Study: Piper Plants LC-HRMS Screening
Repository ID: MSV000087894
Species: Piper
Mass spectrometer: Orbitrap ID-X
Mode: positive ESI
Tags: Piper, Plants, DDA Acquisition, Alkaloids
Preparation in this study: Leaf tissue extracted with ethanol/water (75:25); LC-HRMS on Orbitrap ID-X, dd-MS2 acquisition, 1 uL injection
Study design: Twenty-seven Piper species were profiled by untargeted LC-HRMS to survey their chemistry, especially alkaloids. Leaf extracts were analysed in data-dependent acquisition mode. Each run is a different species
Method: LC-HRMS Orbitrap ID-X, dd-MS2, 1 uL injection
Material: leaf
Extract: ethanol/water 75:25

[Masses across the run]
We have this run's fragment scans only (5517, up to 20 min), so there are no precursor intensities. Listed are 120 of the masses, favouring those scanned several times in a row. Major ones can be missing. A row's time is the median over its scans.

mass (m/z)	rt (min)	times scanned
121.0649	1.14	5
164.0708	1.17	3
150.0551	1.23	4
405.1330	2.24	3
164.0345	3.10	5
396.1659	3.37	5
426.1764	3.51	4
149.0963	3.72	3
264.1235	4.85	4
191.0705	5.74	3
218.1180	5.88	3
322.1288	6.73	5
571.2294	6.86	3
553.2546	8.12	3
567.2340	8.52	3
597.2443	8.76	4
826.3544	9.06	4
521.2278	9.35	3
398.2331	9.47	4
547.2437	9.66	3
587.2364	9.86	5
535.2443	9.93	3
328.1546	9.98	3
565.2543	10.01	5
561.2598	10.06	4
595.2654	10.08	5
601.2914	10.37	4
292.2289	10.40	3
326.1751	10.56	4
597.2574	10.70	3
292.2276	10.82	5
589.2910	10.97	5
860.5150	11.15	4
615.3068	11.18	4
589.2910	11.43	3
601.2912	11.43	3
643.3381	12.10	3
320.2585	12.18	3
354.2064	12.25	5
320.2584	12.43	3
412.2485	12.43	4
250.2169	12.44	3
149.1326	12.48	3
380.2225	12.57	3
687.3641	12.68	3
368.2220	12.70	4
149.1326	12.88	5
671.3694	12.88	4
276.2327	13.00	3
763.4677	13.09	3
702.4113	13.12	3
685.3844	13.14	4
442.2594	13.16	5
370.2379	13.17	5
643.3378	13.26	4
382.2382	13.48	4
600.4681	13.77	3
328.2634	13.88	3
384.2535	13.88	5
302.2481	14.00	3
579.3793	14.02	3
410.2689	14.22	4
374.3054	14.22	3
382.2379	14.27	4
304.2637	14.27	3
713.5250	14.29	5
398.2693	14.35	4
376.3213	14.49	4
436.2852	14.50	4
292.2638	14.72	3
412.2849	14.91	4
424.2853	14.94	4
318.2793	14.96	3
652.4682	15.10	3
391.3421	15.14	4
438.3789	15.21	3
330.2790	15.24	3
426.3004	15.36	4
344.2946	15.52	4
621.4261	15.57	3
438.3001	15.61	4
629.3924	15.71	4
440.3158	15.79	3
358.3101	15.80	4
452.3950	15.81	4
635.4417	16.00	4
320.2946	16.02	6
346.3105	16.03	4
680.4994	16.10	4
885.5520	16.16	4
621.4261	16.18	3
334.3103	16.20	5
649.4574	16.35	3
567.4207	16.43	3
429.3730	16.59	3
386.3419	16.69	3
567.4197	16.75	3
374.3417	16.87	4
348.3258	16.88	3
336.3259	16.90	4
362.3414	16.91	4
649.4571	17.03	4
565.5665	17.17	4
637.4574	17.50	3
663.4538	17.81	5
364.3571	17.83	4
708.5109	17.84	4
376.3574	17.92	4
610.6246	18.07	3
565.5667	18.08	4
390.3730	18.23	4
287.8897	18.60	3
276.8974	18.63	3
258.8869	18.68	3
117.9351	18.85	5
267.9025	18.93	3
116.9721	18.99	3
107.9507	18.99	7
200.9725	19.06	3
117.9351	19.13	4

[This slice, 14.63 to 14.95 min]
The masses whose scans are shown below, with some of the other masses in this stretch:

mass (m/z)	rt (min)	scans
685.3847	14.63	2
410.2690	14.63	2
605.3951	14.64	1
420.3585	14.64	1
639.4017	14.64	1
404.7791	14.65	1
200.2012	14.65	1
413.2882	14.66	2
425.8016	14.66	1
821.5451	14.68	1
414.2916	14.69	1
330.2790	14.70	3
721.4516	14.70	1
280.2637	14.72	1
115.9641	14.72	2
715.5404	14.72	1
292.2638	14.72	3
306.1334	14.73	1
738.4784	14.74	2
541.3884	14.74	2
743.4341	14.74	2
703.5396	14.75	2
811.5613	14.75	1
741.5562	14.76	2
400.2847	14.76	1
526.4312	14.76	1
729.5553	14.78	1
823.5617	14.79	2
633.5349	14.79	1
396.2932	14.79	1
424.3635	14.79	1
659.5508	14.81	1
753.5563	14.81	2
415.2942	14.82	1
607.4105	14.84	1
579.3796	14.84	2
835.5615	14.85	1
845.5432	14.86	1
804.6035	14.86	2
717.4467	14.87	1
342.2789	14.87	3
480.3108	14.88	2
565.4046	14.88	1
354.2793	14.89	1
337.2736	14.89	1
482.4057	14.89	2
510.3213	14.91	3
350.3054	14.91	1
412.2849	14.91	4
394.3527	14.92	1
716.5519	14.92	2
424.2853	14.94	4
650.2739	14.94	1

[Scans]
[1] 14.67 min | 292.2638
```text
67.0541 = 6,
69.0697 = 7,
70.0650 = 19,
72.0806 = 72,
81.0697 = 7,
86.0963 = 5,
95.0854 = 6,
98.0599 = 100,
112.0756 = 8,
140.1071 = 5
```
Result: Tentatively the lipid FA 15:2 amide of pyrrolidine (C19H33NO, [M+H]+). Estimated probability 0.58.
Annotated peaks: 67.0541 = C5H7+ | 69.0697 = C5H9+ | 70.0650 = C4H8N+ | 72.0806 = C4H10N+ | 81.0697 = C6H9+ | 86.0963 = C5H12N+ | 95.0854 = C7H11+ | 98.0599 = C5H8NO+ | 112.0756 = C6H10NO+ | 140.1071 = C8H14NO+

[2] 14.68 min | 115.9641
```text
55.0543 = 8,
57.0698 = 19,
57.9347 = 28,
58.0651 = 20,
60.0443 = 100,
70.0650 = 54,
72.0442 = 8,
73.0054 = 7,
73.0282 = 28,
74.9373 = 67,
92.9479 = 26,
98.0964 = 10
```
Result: Probably not a sample metabolite as such: nickel adduct ion, NiC2H4NO+. Estimated probability 0.86.

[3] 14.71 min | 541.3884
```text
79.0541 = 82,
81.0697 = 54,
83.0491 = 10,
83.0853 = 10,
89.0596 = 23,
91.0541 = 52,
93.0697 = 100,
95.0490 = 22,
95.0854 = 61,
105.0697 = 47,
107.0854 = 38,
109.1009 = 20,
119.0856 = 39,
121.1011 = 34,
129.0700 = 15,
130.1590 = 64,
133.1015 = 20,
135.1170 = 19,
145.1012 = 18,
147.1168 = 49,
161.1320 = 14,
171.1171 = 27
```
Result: Tentative composition C34H53O5+.
Annotated peaks: 79.0541 = C6H7+ | 81.0697 = C6H9+ | 83.0491 = C5H7O+ | 83.0853 = C6H11+ | 91.0541 = C7H7+ | 93.0697 = C7H9+ | 95.0490 = C6H7O+ | 95.0854 = C7H11+ | 105.0697 = C8H9+ | 107.0854 = C8H11+ | 109.1009 = C8H13+ | 119.0856 = C9H11+ | 121.1011 = C9H13+ | 129.0700 = C10H9+ | 133.1015 = C10H13+ | 135.1170 = C10H15+ | 145.1012 = C11H13+ | 147.1168 = C11H15+ | 161.1320 = C12H17+ | 171.1171 = C13H15+

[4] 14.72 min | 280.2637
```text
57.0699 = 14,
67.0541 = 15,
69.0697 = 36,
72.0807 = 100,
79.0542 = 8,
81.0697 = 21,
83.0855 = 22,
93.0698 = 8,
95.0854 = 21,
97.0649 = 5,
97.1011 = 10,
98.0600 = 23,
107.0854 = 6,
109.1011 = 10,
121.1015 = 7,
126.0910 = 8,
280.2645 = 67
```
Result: Likely formula C18H33NO ([M+H]+, ion C18H34NO+). Estimated probability 0.82. Class: Pyrrolidines.
Annotated peaks: 57.0699 = C4H9+ | 67.0541 = C5H7+ | 69.0697 = C5H9+ | 72.0807 = C4H10N+ | 79.0542 = C6H7+ | 81.0697 = C6H9+ | 83.0855 = C6H11+ | 93.0698 = C7H9+ | 95.0854 = C7H11+ | 97.0649 = C6H9O+ | 97.1011 = C7H13+ | 98.0600 = C5H8NO+ | 107.0854 = C8H11+ | 109.1011 = C8H13+ | 121.1015 = C9H13+ | 126.0910 = C7H12NO+ | 280.2645 = C18H34NO+ precursor

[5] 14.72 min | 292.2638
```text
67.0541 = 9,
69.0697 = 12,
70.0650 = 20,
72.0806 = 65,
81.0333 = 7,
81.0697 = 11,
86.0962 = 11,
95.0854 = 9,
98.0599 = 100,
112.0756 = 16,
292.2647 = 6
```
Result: Tentatively the lipid FA 15:2 amide of pyrrolidine (C19H33NO, [M+H]+). Estimated probability 0.58.
Annotated peaks: 67.0541 = C5H7+ | 69.0697 = C5H9+ | 70.0650 = C4H8N+ | 72.0806 = C4H10N+ | 81.0333 = C5H5O+ | 81.0697 = C6H9+ | 86.0962 = C5H12N+ | 95.0854 = C7H11+ | 98.0599 = C5H8NO+ | 112.0756 = C6H10NO+ | 292.2647 = C19H34NO+ precursor

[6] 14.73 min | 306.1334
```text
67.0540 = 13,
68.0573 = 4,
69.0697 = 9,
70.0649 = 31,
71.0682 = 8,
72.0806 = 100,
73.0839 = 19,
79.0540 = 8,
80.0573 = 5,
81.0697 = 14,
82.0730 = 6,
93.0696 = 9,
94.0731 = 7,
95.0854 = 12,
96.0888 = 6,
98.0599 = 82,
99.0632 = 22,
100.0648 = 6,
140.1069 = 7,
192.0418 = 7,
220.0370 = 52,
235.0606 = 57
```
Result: Tentatively COc1c(C=CC(=O)N2CCCC2)cc2c(c1OC)OCO2 or a related isomer (C16H19NO5, [M+H]+). Estimated probability 0.51.
Candidates for C16H19NO5 [M+H]+, with the chance of each: COc1c(C=CC(=O)N2CCCC2)cc2c(c1OC)OCO2 13% | COc1cc(C=CC(=O)N2CCCC2)c(OC)c2c1OCO2 10% | none of these 77%
Annotated peaks: 67.0540 = C5H7+ | 69.0697 = C5H9+ | 70.0649 = C4H8N+ | 72.0806 = C4H10N+ | 79.0540 = C6H7+ | 81.0697 = C6H9+ | 93.0696 = C7H9+ | 95.0854 = C7H11+ | 98.0599 = C5H8NO+ | 140.1069 = C8H14NO+ | 220.0370 = C11H8O5+• | 235.0606 = C12H11O5+ (C4H9N lost)

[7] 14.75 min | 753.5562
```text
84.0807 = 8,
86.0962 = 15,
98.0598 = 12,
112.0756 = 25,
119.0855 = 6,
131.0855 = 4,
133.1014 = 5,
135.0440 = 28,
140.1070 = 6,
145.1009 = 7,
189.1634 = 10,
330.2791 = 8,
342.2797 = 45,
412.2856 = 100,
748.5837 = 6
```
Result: Fragments with one fitting formula: 145.1009 C11H13+, 140.1070 C8H14NO+, 133.1014 C10H13+, 119.0855 C9H11+, 112.0756 C6H10NO+, 98.0598 C5H8NO+, 86.0962 C5H12N+, 84.0807 C5H10N+. Commonly read as 86.0962 (leucine or isoleucine immonium), though other structures fit. No confident formula. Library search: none.

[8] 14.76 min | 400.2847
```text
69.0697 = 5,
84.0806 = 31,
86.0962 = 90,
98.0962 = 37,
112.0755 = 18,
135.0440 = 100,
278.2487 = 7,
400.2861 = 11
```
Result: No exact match. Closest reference: piperettine, O=C(CCCCC=Cc1ccc2c(c1)OCO2)N1CCCCC1 ([M+H]+ 316.1907), shifted by +84.0939 (+C6H12). (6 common, 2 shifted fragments) Formula C25H37NO3, [M+H]+. The scaffold is a hypothesis.
Annotated peaks: 84.0806 = C5H10N+ | 86.0962 = C5H12N+ | 98.0962 = C6H12N+ | 112.0755 = C6H10NO+ | 135.0440 = C8H7O2+ | 278.2487 = C18H32NO+ | 400.2861 = C25H38NO3+ precursor

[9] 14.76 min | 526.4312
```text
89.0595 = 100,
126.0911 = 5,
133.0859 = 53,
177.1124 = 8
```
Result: Likely formula C27H56O8 ([M+NH4]+, ion C27H60NO8+). Estimated probability 0.97. Class: Organooxygen compounds.
Candidates for C27H56O8 [M+NH4]+, with the chance of each: CCCCCCCCCCCCCOCCOCCOCCOCCOCCOCCOCCO 19% | CCCCCCCCCCCC(C)OCCOCCOCCOCCOCCOCCOCCO (in silico) 10% | none of these 71%

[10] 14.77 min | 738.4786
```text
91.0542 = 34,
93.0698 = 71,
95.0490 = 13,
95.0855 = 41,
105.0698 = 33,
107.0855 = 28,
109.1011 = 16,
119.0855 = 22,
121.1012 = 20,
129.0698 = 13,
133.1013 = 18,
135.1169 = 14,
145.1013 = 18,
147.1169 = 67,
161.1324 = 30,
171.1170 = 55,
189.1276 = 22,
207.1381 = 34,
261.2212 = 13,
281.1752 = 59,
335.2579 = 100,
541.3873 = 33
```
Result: Formula candidates: C40H68NO11+, score 0.68. Under C40H68NO11+: assigned product ions: 541.3873 C34H53O5+, 335.2579 C21H35O3+, 281.1752 C16H25O4+, 261.2212 C18H29O+, 207.1381 C13H19O2+, 189.1276 C13H17O+, 171.1170 C13H15+, 161.1324 C12H17+, 147.1169 C11H15+, 145.1013 C11H13+, 135.1169 C10H15+, 133.1013 C10H13+, 129.0698 C10H9+, 121.1012 C9H13+, 119.0855 C9H11+, 109.1011 C8H13+, 107.0855 C8H11+, 105.0698 C8H9+, 95.0855 C7H11+, 95.0490 C6H7O+, 93.0698 C7H9+, 91.0542 C7H7+. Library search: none. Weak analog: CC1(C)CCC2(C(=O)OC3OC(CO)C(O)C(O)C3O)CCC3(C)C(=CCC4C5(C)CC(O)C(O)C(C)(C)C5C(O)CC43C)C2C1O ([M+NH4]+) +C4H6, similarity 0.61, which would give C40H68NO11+.

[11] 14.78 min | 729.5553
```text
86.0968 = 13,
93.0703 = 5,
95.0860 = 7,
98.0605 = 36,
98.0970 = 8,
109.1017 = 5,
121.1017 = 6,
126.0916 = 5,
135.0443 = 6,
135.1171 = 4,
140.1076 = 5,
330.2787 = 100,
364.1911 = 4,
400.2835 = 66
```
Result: Fragments with one fitting formula: 126.0916 C7H12NO+, 121.1017 C9H13+, 98.0970 C6H12N+, 98.0605 C5H8NO+, 95.0860 C7H11+, 93.0703 C7H9+, 86.0968 C5H12N+. Formula candidates: C40H78N2O7P+, score 0.44. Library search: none.

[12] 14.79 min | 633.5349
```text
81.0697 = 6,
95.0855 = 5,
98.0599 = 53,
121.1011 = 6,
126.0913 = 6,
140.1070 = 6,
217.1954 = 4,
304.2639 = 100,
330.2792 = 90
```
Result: Tentative composition C42H69N2O2+. Estimated probability 0.65.
Candidates for C42H68N2O2 [M+H]+, with the chance of each: CCCCCC=CCC=CCC=CCC=CCCCC(=O)NCCNC(=O)CCCC=CCC=CCC=CCC=CCCCCC 7% | Mebolazine, CC1CC2(C)C(CCC3C2CCC2(C)C3CCC2(C)O)CC1=NN=C1CC2CCC3C(CCC4(C)C3CCC4(C)O)C2(C)CC1C 3% | none of these 90%
Annotated peaks: 81.0697 = C6H9+ | 95.0855 = C7H11+ | 98.0599 = C5H8NO+ | 121.1011 = C9H13+ | 126.0913 = C7H12NO+ | 140.1070 = C8H14NO+ | 217.1954 = C16H25+ | 304.2639 = C20H34NO+ | 330.2792 = C22H36NO+

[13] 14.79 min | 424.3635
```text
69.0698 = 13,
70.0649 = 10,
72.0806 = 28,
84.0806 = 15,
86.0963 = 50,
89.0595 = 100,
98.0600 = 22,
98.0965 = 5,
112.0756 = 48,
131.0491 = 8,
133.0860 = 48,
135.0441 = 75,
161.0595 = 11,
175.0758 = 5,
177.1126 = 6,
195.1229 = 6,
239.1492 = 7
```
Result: Fragments with one fitting formula: 133.0860 C6H13O3+, 112.0756 C6H10NO+, 98.0965 C6H12N+, 98.0600 C5H8NO+, 89.0595 C4H9O2+, 86.0963 C5H12N+, 84.0806 C5H10N+, 72.0806 C4H10N+, 70.0649 C4H8N+, 69.0698 C5H9+. Commonly read as 133.0860 (polyethylene glycol unit), 89.0595 (polyethylene glycol unit), 86.0963 (leucine or isoleucine immonium), though other structures fit. No confident formula. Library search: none.

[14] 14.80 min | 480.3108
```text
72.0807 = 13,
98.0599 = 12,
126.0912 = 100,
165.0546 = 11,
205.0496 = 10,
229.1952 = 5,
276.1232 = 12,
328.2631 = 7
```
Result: Tentative composition C30H42NO4+. Estimated probability 0.83.
Annotated peaks: 72.0807 = C4H10N+ | 98.0599 = C5H8NO+ | 126.0912 = C7H12NO+ | 165.0546 = C9H9O3+ | 205.0496 = C11H9O4+ | 229.1952 = C17H25+ | 276.1232 = C15H18NO4+ | 328.2631 = C22H34NO+

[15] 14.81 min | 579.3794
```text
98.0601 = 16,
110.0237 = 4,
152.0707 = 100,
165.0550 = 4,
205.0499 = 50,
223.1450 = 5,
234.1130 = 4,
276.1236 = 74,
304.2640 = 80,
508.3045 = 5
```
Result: Formula candidates: C35H51N2O5+, score 0.54. Under C35H51N2O5+: fragment formulas: 508.3045 C31H42NO5+, 304.2640 C20H34NO+, 276.1236 C15H18NO4+, 234.1130 C13H16NO3+, 205.0499 C11H9O4+, 165.0550 C9H9O3+, 152.0707 C8H10NO2+, 110.0237 C5H4NO2+, 98.0601 C5H8NO+. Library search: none.

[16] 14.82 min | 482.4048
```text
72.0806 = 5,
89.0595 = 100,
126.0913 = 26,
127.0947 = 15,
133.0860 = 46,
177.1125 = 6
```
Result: The ion is C25H56NO7+. Estimated probability 0.95. Class: Organooxygen compounds. A better scan would help confirm this.

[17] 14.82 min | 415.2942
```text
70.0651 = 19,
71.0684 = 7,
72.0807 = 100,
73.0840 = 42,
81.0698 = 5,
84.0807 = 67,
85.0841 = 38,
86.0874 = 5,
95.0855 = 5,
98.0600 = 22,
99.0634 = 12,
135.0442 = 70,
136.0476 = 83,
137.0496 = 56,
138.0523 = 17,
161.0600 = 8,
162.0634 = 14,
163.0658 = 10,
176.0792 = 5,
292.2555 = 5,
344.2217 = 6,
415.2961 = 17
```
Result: Fragments with one fitting formula: 98.0600 C5H8NO+, 84.0807 C5H10N+, 72.0807 C4H10N+, 70.0651 C4H8N+. Commonly read as 84.0807 (lysine or pipecolate immonium), 70.0651 (proline immonium), though other structures fit. No confident formula. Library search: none.

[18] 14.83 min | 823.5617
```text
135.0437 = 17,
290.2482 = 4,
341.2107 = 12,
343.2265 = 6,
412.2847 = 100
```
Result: Likely formula C26H37NO3 ([2M+H]+, ion C52H75N2O6+). Another ion of the same compound would help confirm this. Estimated probability 0.81.
Annotated peaks: 135.0437 = C8H7O2+ | 290.2482 = C19H32NO+ | 341.2107 = C22H29O3+ | 343.2265 = C22H31O3+ | 412.2847 = C26H38NO3+

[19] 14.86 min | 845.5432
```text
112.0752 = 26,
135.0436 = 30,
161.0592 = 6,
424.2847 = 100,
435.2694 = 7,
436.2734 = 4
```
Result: Elutes with scan 18, and the two masses fit one molecule, C26H37NO3, as [2M+H]+ there and [2M+Na]+ here. So this ion is probably C52H74N2NaO6+.
Annotated peaks: 112.0752 = C6H10NO+ | 135.0436 = C8H7O2+ | 161.0592 = C10H9O2+ | 424.2847 = C27H38NO3+ | 435.2694 = C32H35O+

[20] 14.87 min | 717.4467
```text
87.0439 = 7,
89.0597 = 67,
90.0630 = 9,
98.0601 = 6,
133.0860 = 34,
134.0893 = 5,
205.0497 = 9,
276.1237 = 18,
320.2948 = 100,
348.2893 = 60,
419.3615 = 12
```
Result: Fragments with one fitting formula: 133.0860 C6H13O3+, 98.0601 C5H8NO+, 89.0597 C4H9O2+, 87.0439 C4H7O2+. Commonly read as 133.0860 (polyethylene glycol unit), 89.0597 (polyethylene glycol unit), though other structures fit. No confident formula. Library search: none.

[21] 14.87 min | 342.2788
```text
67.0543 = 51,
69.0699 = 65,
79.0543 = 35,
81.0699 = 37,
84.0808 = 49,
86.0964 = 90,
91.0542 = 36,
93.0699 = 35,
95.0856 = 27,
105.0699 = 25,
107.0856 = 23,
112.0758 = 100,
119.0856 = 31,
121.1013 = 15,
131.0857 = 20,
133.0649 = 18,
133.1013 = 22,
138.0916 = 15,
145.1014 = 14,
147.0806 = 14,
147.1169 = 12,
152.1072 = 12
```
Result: Tentatively the lipid FA 18:5 amide of piperidine (C23H35NO, [M+H]+). Estimated probability 0.77.
Annotated peaks: 67.0543 = C5H7+ | 69.0699 = C5H9+ | 79.0543 = C6H7+ | 81.0699 = C6H9+ | 84.0808 = C5H10N+ | 86.0964 = C5H12N+ | 91.0542 = C7H7+ | 93.0699 = C7H9+ | 95.0856 = C7H11+ | 105.0699 = C8H9+ | 107.0856 = C8H11+ | 112.0758 = C6H10NO+ | 119.0856 = C9H11+ | 121.1013 = C9H13+ | 131.0857 = C10H11+ | 133.0649 = C9H9O+ | 133.1013 = C10H13+ | 138.0916 = C8H12NO+ | 145.1014 = C11H13+ | 147.0806 = C10H11O+ | 147.1169 = C11H15+ | 152.1072 = C9H14NO+

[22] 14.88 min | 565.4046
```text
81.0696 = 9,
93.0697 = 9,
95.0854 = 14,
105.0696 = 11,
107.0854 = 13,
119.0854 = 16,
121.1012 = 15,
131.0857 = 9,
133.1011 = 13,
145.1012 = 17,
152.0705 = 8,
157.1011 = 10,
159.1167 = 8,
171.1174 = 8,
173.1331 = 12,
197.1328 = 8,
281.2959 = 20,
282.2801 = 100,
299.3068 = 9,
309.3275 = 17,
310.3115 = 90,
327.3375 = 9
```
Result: Tentative composition C40H53O2+. A better scan would help confirm this. Some main peaks are unassigned, so the spectrum may be mixed.

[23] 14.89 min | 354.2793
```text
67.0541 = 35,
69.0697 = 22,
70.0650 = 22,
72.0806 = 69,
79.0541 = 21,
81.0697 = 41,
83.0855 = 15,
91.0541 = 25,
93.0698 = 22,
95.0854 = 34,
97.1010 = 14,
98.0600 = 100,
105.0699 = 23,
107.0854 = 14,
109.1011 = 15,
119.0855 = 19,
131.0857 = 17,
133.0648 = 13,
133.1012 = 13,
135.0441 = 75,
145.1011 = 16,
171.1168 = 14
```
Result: Fragments with one fitting formula: 171.1168 C13H15+, 145.1011 C11H13+, 133.1012 C10H13+, 131.0857 C10H11+, 119.0855 C9H11+, 109.1011 C8H13+, 107.0854 C8H11+, 105.0699 C8H9+, 98.0600 C5H8NO+, 97.1010 C7H13+, 95.0854 C7H11+, 93.0698 C7H9+, 91.0541 C7H7+, 83.0855 C6H11+, 81.0697 C6H9+, 79.0541 C6H7+, 72.0806 C4H10N+, 70.0650 C4H8N+, 69.0697 C5H9+, 67.0541 C5H7+. Commonly read as 91.0541 (benzyl or tropylium), 70.0650 (proline immonium), though other structures fit. No confident formula. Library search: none.

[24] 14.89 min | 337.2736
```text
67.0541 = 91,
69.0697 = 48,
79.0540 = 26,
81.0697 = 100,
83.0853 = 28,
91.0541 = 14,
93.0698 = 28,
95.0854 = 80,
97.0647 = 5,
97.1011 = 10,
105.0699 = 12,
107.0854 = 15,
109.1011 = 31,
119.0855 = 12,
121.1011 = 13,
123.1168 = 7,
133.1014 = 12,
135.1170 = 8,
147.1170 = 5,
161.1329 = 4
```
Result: The ion is C21H37O3+. Estimated probability 1.00.
Annotated peaks: 67.0541 = C5H7+ | 69.0697 = C5H9+ | 79.0540 = C6H7+ | 81.0697 = C6H9+ | 83.0853 = C6H11+ | 91.0541 = C7H7+ | 93.0698 = C7H9+ | 95.0854 = C7H11+ | 97.0647 = C6H9O+ | 97.1011 = C7H13+ | 105.0699 = C8H9+ | 107.0854 = C8H11+ | 109.1011 = C8H13+ | 119.0855 = C9H11+ | 121.1011 = C9H13+ | 123.1168 = C9H15+ | 133.1014 = C10H13+ | 135.1170 = C10H15+ | 147.1170 = C11H15+ | 161.1329 = C12H17+

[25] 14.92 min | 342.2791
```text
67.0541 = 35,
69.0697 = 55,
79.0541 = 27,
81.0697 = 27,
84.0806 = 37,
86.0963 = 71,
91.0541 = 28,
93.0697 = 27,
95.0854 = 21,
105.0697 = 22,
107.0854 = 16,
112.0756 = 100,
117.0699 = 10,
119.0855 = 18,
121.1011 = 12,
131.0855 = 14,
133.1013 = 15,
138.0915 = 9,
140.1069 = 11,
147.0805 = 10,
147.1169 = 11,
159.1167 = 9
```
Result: The ion is C23H36NO+. Estimated probability 0.94.
Annotated peaks: 67.0541 = C5H7+ | 69.0697 = C5H9+ | 79.0541 = C6H7+ | 81.0697 = C6H9+ | 84.0806 = C5H10N+ | 86.0963 = C5H12N+ | 91.0541 = C7H7+ | 93.0697 = C7H9+ | 95.0854 = C7H11+ | 105.0697 = C8H9+ | 107.0854 = C8H11+ | 112.0756 = C6H10NO+ | 117.0699 = C9H9+ | 119.0855 = C9H11+ | 121.1011 = C9H13+ | 131.0855 = C10H11+ | 133.1013 = C10H13+ | 138.0915 = C8H12NO+ | 140.1069 = C8H14NO+ | 147.0805 = C10H11O+ | 147.1169 = C11H15+ | 159.1167 = C12H15+

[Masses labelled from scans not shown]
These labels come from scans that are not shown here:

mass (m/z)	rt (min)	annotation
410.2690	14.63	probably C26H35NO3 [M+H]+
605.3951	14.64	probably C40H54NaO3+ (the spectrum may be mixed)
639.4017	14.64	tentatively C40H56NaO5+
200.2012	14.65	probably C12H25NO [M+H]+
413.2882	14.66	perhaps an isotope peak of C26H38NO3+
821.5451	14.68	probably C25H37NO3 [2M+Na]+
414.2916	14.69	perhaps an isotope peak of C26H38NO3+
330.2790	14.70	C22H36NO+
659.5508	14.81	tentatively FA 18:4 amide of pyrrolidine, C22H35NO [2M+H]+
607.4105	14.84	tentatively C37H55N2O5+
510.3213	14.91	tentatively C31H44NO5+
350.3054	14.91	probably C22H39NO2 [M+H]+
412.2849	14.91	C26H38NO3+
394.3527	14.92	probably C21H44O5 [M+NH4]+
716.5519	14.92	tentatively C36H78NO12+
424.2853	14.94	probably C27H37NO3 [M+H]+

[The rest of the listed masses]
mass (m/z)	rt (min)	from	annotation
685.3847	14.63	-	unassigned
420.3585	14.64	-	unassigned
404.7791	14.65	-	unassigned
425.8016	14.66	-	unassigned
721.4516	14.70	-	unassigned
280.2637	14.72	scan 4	probably C18H33NO [M+H]+
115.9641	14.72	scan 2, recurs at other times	probably a nickel adduct ion (perhaps background, or a peak's tail)
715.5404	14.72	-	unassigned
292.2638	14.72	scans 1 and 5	tentatively FA 15:2 amide of pyrrolidine, C19H33NO [M+H]+
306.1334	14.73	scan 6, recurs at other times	tentatively COc1c(C=CC(=O)N2CCCC2)cc2c(c1OC)OCO2 or an isomer, C16H19NO5 [M+H]+ (perhaps background, or a peak's tail)
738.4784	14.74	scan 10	unassigned
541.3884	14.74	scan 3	tentatively C34H53O5+
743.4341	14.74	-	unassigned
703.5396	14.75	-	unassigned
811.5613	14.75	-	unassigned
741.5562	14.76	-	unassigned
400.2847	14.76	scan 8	probably C25H37NO3 [M+H]+
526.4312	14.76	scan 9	probably C27H56O8 [M+NH4]+
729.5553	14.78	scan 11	unassigned
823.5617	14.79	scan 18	probably C26H37NO3 [2M+H]+
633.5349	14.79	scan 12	tentatively C42H69N2O2+
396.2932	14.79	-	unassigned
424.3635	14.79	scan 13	unassigned
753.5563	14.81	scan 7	unassigned
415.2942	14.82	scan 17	unassigned
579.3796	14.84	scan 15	unassigned
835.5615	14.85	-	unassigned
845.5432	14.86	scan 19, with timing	probably [2M+Na]+ of the molecule that gives 823.5617 (C26H37NO3)
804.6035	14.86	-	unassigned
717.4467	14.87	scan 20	unassigned
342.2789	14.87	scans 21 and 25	tentatively FA 18:5 amide of piperidine, C23H35NO [M+H]+
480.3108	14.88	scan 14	tentatively C30H42NO4+
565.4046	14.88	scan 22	tentatively C40H53O2+ (the spectrum may be mixed)
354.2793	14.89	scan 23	unassigned
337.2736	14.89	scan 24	C21H37O3+
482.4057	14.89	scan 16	probably C25H56NO7+
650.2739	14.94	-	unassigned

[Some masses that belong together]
- At 14.79 min, 2 masses probably come from one molecule, C26H37NO3: 823.5617 [2M+H]+ and 845.5432 [2M+Na]+.